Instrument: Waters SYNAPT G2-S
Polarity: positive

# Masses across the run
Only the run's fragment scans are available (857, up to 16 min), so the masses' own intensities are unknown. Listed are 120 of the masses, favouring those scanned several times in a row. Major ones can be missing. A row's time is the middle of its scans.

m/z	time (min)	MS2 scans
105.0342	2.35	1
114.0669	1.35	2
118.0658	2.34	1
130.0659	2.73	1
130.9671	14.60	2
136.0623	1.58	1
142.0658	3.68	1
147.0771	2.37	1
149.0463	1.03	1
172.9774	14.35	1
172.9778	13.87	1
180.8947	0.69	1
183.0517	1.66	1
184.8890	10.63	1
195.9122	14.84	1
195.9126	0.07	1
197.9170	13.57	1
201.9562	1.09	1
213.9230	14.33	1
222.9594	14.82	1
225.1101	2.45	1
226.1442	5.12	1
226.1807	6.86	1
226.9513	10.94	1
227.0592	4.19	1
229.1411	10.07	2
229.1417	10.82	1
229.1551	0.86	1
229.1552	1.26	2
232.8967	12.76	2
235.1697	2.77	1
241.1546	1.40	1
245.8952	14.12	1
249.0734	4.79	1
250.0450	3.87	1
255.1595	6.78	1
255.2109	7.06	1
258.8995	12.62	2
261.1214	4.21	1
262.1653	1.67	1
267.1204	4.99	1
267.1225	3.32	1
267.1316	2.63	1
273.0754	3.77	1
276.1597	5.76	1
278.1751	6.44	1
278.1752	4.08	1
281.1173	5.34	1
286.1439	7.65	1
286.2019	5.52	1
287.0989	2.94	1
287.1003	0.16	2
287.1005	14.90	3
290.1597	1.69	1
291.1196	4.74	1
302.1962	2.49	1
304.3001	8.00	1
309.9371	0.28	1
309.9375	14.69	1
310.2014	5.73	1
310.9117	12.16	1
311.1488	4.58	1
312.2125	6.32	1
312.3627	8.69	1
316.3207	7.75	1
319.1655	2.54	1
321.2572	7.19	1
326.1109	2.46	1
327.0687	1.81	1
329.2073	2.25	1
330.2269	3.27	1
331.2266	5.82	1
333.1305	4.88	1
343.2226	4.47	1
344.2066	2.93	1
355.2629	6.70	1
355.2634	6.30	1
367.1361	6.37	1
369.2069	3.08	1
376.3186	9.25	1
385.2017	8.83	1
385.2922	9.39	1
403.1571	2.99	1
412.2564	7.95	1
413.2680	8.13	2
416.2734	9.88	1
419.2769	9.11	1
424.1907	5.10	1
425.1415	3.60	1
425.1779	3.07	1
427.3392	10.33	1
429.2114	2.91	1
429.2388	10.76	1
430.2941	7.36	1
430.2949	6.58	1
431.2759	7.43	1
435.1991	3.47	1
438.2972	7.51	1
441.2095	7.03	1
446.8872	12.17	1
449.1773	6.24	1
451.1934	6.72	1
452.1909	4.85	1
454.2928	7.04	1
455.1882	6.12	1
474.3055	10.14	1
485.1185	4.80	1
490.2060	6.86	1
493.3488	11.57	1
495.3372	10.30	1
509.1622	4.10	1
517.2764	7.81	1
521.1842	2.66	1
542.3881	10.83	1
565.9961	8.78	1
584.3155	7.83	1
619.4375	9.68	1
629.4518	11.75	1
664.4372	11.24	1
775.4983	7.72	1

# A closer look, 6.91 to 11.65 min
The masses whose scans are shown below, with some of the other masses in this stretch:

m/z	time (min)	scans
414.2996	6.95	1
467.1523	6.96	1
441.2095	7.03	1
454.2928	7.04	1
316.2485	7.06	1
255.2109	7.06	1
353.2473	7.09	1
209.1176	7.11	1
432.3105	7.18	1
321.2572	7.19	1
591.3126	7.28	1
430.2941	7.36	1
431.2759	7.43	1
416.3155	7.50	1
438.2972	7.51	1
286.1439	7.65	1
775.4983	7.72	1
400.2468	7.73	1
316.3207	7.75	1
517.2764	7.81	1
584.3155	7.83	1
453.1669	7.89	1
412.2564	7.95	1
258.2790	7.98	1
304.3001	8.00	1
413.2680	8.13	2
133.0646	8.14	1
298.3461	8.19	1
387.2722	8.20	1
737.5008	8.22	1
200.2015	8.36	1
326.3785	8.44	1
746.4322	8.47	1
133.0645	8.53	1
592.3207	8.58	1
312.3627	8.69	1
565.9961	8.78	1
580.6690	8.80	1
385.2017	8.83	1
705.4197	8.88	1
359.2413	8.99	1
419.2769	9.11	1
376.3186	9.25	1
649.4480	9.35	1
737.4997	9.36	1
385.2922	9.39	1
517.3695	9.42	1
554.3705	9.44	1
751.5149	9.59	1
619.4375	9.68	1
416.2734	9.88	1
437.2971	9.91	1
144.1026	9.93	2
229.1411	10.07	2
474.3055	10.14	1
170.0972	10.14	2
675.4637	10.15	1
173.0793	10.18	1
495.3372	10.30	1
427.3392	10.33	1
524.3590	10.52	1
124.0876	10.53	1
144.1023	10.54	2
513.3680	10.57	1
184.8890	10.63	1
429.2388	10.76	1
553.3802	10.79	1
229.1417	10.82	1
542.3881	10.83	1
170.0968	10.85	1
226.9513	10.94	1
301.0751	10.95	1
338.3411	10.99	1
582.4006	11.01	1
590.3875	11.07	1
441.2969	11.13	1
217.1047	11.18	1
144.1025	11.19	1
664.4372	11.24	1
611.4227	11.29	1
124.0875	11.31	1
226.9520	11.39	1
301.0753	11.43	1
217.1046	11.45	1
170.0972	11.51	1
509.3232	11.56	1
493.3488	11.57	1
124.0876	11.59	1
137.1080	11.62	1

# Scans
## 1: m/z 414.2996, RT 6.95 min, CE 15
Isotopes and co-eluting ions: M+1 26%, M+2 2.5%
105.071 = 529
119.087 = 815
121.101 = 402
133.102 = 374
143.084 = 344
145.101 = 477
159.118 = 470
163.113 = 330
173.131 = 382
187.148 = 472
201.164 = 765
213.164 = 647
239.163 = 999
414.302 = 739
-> Composition C26H40NO3+; not identified further. Estimated probability 1.00.
Annotated peaks: 414.302: C26H40NO3+ precursor | 239.163: C14H23O3+ | 213.164: C16H21+ | 201.164: C15H21+ | 187.148: C14H19+ | 163.113: C11H15O+ | 159.118: C12H15+ | 145.101: C11H13+ | 143.084: C11H11+ | 133.102: C10H13+ | 121.101: C9H13+ | 119.087: C9H11+ | 105.071: C8H9+

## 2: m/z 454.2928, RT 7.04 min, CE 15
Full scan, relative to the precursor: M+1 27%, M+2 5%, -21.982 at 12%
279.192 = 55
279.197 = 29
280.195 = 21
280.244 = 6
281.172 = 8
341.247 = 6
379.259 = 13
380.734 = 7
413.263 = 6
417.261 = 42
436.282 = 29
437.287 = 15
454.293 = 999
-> Composition C26H41NNaO4+; not identified further. Another ion of the same compound would help confirm this. Estimated probability 0.92.
Annotated peaks: 454.293: C26H41NNaO4+ precursor | 436.282: C26H39NNaO3+ (loss of H2O) | 413.263: C24H38NaO4+ (loss of C2H3N) | 379.259: C24H36NaO2+ (loss of C2H5NO2) | 281.172: C14H26NaO4+ | 279.197: C17H27O3+ | 279.192: C15H28NaO3+

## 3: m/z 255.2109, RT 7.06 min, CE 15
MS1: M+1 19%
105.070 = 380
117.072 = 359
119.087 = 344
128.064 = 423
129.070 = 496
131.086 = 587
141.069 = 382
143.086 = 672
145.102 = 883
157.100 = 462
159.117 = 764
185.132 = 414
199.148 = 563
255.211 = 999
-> Composition C19H27+; not identified further. Estimated probability 0.97.
Annotated peaks: 255.211: C19H27+ precursor | 199.148: C15H19+ (loss of C4H8) | 185.132: C14H17+ (loss of C5H10) | 159.117: C12H15+ (loss of C7H12) | 157.100: C12H13+ (loss of C7H14) | 145.102: C11H13+ | 143.086: C11H11+ | 141.069: C11H9+ | 131.086: C10H11+ | 129.070: C10H9+ | 105.070: C8H9+

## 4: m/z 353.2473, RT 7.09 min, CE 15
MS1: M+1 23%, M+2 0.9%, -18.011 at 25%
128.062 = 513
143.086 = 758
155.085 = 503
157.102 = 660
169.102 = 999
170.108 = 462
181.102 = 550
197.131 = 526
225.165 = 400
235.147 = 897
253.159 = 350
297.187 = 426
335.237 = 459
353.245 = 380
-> Composition C24H33O2+; not identified further. Estimated probability 1.00.
Annotated peaks: 353.245: C24H33O2+ precursor | 335.237: C24H31O+ (loss of H2O) | 297.187: C20H25O2+ (loss of C4H8) | 253.159: C18H21O+ | 235.147: C18H19+ | 225.165: C17H21+ | 197.131: C15H17+ | 181.102: C14H13+ | 169.102: C13H13+ | 157.102: C12H13+ | 155.085: C12H11+ | 143.086: C11H11+

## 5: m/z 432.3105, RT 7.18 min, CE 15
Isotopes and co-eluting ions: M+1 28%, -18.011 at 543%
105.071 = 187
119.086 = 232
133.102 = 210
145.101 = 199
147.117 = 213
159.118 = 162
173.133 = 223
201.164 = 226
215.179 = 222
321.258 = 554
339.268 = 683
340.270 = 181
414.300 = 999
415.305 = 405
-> Composition C26H42NO4+; not identified further. Estimated probability 1.00.
Annotated peaks: 414.300: C26H40NO3+ (loss of H2O) | 339.268: C24H35O+ (loss of C2H7NO3) | 321.258: C24H33+ | 215.179: C16H23+ | 201.164: C15H21+ | 173.133: C13H17+ | 159.118: C12H15+ | 147.117: C11H15+ | 145.101: C11H13+ | 133.102: C10H13+ | 119.086: C9H11+ | 105.071: C8H9+

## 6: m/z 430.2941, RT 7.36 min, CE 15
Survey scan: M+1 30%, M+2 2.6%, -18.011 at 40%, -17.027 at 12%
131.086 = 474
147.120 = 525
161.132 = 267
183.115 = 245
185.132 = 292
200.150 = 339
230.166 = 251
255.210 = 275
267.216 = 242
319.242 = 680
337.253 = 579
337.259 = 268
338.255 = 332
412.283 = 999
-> Composition C26H40NO4+; not identified further. Estimated probability 0.90.
Annotated peaks: 412.283: C26H38NO3+ (loss of H2O) | 337.253: C24H33O+ (loss of C2H7NO3) | 319.242: C24H31+ | 255.210: C19H27+ | 185.132: C14H17+ | 161.132: C12H17+ | 131.086: C10H11+

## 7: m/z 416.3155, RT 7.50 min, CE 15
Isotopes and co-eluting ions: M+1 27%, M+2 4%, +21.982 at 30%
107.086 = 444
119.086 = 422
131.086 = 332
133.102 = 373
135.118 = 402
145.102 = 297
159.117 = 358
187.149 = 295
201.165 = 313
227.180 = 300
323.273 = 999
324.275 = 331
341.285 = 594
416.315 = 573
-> Composition C26H42NO3+; not identified further. Estimated probability 0.97. Likely class: Steroids and steroid derivatives.
Annotated peaks: 416.315: C26H42NO3+ precursor | 341.285: C24H37O+ (loss of C2H5NO2) | 323.273: C24H35+ (loss of C2H7NO3) | 227.180: C17H23+ | 201.165: C15H21+ | 187.149: C14H19+ | 159.117: C12H15+ | 145.102: C11H13+ | 135.118: C10H15+ | 133.102: C10H13+ | 131.086: C10H11+ | 119.086: C9H11+ | 107.086: C8H11+

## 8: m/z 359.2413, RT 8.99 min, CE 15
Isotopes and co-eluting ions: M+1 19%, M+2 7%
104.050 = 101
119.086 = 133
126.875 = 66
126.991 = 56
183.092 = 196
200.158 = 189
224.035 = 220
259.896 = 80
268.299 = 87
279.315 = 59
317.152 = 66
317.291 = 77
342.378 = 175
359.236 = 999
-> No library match. No formula scored well. Small ions: 119.086 C9H11+, 104.050 C7H6N+.

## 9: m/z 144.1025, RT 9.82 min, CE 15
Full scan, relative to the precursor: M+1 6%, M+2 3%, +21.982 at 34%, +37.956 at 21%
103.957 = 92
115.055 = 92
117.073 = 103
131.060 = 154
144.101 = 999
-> Ion formula probably C7H14NO2+.

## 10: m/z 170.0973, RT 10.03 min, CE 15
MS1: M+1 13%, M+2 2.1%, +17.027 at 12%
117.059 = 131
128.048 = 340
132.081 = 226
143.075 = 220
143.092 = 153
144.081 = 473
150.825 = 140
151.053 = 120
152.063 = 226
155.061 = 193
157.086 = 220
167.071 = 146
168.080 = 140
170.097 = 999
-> Composition C12H12N+; not identified further. This scan alone may not settle the call.

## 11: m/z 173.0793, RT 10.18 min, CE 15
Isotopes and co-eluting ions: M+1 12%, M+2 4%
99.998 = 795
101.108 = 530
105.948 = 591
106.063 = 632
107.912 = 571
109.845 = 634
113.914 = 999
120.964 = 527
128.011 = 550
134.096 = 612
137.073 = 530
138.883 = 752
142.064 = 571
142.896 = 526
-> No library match. No formula scored well.

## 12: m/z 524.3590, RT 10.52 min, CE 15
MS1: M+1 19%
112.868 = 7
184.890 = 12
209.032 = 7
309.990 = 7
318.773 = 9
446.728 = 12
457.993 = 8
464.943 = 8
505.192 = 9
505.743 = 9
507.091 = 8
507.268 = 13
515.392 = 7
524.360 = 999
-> Reads as multiply charged ion. Another ion of the same compound would help confirm this. Estimated probability 0.90.

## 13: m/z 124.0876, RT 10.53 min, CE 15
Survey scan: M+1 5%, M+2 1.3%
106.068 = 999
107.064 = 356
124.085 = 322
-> Composition C6H10N3+; not identified further. This scan alone may not settle the call. Much of the strong signal is not assigned to this ion.

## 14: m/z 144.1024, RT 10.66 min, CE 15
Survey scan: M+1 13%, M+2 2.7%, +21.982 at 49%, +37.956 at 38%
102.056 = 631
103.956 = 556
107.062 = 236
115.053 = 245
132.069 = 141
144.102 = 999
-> Ion formula probably C7H14NO2+.

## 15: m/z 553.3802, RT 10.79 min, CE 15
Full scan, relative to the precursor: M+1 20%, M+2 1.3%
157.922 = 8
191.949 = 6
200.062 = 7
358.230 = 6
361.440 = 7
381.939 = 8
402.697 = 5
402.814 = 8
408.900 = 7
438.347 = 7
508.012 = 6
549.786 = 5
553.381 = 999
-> Reads as multiply charged ion. Another ion of the same compound would help confirm this. Estimated probability 0.90.

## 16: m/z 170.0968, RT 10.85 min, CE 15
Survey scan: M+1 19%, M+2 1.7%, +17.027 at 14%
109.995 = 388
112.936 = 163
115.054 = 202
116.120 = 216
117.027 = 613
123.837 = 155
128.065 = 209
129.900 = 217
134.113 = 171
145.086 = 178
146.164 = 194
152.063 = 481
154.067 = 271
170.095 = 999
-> Composition C12H12N+; not identified further. This scan alone may not settle the call. Much of the strong signal is not assigned to this ion.

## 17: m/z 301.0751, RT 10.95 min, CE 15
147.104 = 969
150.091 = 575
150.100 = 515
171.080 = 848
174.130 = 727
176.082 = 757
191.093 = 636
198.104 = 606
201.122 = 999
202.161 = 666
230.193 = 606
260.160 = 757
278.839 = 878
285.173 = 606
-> Composition C18H15NaOP+; not identified further. Another ion of the same compound would help confirm this. Much of the strong signal is not assigned to this ion. The spectrum may be mixed.

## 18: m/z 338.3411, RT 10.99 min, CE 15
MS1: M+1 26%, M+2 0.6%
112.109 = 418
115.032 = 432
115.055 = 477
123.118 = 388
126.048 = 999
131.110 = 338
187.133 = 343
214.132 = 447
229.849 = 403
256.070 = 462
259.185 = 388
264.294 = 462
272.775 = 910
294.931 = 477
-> Ion formula probably C22H44NO+. This scan alone may not settle the call. Much of the strong signal is not assigned to this ion.

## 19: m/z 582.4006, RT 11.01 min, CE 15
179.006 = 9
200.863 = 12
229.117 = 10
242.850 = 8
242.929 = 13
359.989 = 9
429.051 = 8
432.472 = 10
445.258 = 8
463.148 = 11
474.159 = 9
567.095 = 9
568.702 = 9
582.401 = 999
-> Reads as multiply charged ion. Another ion of the same compound would help confirm this. Estimated probability 0.90. The spectrum may be mixed.

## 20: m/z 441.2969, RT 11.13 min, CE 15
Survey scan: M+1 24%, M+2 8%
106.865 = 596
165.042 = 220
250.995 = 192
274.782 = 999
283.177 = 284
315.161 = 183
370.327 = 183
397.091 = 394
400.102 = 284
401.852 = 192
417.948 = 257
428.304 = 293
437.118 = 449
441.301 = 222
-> Composition C26H42NaO4+; not identified further. Another ion of the same compound would help confirm this. Much of the strong signal is not assigned to this ion.

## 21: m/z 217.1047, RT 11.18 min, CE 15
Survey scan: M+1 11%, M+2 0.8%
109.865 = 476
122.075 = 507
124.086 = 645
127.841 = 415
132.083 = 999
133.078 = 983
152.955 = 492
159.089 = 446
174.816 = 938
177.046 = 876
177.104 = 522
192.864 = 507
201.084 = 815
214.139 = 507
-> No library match. No formula scored well.

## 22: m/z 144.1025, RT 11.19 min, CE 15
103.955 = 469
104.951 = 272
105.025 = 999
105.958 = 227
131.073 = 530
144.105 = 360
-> Ion formula probably C7H14NO2+. Much of the strong signal is not assigned to this ion. The spectrum may be mixed.

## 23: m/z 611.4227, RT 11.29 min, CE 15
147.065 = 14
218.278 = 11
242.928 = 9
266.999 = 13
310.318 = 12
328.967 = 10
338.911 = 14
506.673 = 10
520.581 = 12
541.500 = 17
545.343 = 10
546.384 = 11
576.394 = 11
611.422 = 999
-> Reads as multiply charged ion. Another ion of the same compound would help confirm this. Estimated probability 0.90. The spectrum may be mixed.

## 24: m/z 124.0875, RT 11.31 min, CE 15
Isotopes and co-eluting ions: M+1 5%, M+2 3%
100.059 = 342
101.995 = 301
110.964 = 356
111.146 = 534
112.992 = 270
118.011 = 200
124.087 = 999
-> Ion formula probably C6H10N3+. This scan alone may not settle the call. Much of the strong signal is not assigned to this ion.

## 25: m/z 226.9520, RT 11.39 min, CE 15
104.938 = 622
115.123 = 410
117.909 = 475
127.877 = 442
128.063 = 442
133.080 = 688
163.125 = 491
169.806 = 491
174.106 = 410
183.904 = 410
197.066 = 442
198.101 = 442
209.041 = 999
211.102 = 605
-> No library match. No formula scored well.

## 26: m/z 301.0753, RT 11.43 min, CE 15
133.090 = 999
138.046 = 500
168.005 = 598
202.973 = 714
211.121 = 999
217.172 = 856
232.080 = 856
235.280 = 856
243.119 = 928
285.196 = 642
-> Composition C18H15NaOP+; not identified further. Another ion of the same compound would help confirm this. Much of the strong signal is not assigned to this ion. The spectrum may be mixed.

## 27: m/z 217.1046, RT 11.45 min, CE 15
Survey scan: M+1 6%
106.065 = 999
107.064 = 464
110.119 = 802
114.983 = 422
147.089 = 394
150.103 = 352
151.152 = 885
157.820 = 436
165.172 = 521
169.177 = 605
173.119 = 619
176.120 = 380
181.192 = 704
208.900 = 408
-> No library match. No formula scored well. Small ions: 106.065 C7H8N+.

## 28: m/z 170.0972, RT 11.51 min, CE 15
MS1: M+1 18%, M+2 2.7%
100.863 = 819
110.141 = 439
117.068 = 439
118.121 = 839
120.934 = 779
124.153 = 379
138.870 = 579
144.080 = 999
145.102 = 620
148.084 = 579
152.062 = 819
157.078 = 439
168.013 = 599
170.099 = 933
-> Composition C12H12N+; not identified further. This scan alone may not settle the call. Much of the strong signal is not assigned to this ion.

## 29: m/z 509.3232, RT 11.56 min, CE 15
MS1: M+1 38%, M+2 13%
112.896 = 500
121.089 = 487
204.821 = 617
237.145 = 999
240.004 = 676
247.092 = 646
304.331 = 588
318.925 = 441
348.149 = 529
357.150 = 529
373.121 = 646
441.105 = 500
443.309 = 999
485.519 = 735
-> Ion formula probably C27H50KO6+. Another ion of the same compound would help confirm this. Much of the strong signal is not assigned to this ion.

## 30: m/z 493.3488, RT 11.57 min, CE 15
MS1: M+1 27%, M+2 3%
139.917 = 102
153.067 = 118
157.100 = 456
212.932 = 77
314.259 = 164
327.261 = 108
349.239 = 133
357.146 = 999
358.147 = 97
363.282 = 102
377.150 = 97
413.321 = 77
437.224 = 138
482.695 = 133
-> Ion formula probably C27H50NaO6+. This scan alone may not settle the call. Much of the strong signal is not assigned to this ion.

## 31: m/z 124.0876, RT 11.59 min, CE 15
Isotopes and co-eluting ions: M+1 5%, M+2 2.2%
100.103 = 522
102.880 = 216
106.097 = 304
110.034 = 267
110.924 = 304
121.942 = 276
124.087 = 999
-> Ion formula probably C6H10N3+. This scan alone may not settle the call. Much of the strong signal is not assigned to this ion.

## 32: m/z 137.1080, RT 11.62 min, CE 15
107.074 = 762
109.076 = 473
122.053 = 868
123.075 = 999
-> Composition C8H13N2+; not identified further. This scan alone may not settle the call. Much of the strong signal is not assigned to this ion. The spectrum may be mixed.

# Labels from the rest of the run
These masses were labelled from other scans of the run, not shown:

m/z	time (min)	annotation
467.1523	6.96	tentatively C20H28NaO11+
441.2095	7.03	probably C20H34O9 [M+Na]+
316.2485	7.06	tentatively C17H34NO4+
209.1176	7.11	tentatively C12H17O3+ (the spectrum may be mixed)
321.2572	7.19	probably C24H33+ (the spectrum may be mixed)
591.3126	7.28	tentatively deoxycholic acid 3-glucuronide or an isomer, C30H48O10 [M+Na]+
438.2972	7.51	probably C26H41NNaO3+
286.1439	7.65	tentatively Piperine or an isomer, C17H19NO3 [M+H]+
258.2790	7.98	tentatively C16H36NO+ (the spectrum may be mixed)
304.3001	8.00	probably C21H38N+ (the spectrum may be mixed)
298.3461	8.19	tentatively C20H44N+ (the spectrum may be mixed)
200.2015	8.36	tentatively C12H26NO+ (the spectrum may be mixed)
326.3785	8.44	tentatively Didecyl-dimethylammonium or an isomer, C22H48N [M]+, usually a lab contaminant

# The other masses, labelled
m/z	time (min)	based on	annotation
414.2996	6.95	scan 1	C26H40NO3+
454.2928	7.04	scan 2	probably C26H41NNaO4+
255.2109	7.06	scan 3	C19H27+
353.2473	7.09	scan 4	C24H33O2+
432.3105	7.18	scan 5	C26H42NO4+
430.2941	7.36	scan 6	C26H40NO4+
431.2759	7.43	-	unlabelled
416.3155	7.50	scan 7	C26H42NO3+
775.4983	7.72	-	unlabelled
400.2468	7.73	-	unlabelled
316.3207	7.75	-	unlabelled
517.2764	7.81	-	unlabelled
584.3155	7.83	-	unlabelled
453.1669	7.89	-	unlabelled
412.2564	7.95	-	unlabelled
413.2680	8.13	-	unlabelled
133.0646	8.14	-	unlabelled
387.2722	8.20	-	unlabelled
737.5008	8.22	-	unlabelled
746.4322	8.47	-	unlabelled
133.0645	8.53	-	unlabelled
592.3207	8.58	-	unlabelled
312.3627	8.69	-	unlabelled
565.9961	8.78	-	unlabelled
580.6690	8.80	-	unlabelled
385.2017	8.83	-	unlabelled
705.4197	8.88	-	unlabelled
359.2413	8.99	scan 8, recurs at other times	unlabelled (perhaps background, or a peak's tail)
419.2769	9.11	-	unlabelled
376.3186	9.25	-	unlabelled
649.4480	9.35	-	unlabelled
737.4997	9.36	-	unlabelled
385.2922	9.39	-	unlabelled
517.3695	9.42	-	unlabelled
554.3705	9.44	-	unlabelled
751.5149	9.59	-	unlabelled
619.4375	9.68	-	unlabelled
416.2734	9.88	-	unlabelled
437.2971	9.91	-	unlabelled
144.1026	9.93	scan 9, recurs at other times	tentatively C7H14NO2+ (perhaps background, or a peak's tail)
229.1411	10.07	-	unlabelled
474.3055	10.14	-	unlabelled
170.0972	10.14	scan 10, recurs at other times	probably C12H12N+ (perhaps background, or a peak's tail)
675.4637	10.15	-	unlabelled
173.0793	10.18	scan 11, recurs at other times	unlabelled (perhaps background, or a peak's tail)
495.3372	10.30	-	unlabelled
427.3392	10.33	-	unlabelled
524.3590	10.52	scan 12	probably a multiply charged ion
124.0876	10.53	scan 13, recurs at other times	probably C6H10N3+ (the spectrum may be mixed) (perhaps background, or a peak's tail)
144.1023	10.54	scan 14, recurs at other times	tentatively C7H14NO2+ (perhaps background, or a peak's tail)
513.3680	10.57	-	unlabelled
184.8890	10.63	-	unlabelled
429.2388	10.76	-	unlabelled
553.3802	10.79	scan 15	probably a multiply charged ion
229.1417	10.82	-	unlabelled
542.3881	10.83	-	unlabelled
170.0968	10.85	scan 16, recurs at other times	probably C12H12N+ (the spectrum may be mixed) (perhaps background, or a peak's tail)
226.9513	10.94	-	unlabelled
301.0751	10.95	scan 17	probably C18H15NaOP+ (the spectrum may be mixed)
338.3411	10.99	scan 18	tentatively C22H44NO+ (the spectrum may be mixed)
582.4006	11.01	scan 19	probably a multiply charged ion
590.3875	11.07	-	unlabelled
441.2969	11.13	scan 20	probably C26H42NaO4+ (the spectrum may be mixed)
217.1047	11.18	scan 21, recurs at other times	unlabelled (perhaps background, or a peak's tail)
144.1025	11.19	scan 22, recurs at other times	tentatively C7H14NO2+ (the spectrum may be mixed) (perhaps background, or a peak's tail)
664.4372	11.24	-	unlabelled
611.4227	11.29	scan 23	probably a multiply charged ion
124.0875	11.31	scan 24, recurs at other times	tentatively C6H10N3+ (the spectrum may be mixed) (perhaps background, or a peak's tail)
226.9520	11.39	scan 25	unlabelled
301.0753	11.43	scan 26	probably C18H15NaOP+ (the spectrum may be mixed)
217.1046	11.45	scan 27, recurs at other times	unlabelled (perhaps background, or a peak's tail)
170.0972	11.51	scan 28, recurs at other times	probably C12H12N+ (the spectrum may be mixed) (perhaps background, or a peak's tail)
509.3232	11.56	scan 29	tentatively C27H50KO6+ (the spectrum may be mixed)
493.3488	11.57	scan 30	tentatively C27H50NaO6+ (the spectrum may be mixed)
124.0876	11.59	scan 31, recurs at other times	tentatively C6H10N3+ (the spectrum may be mixed) (perhaps background, or a peak's tail)
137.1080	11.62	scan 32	probably C8H13N2+ (the spectrum may be mixed)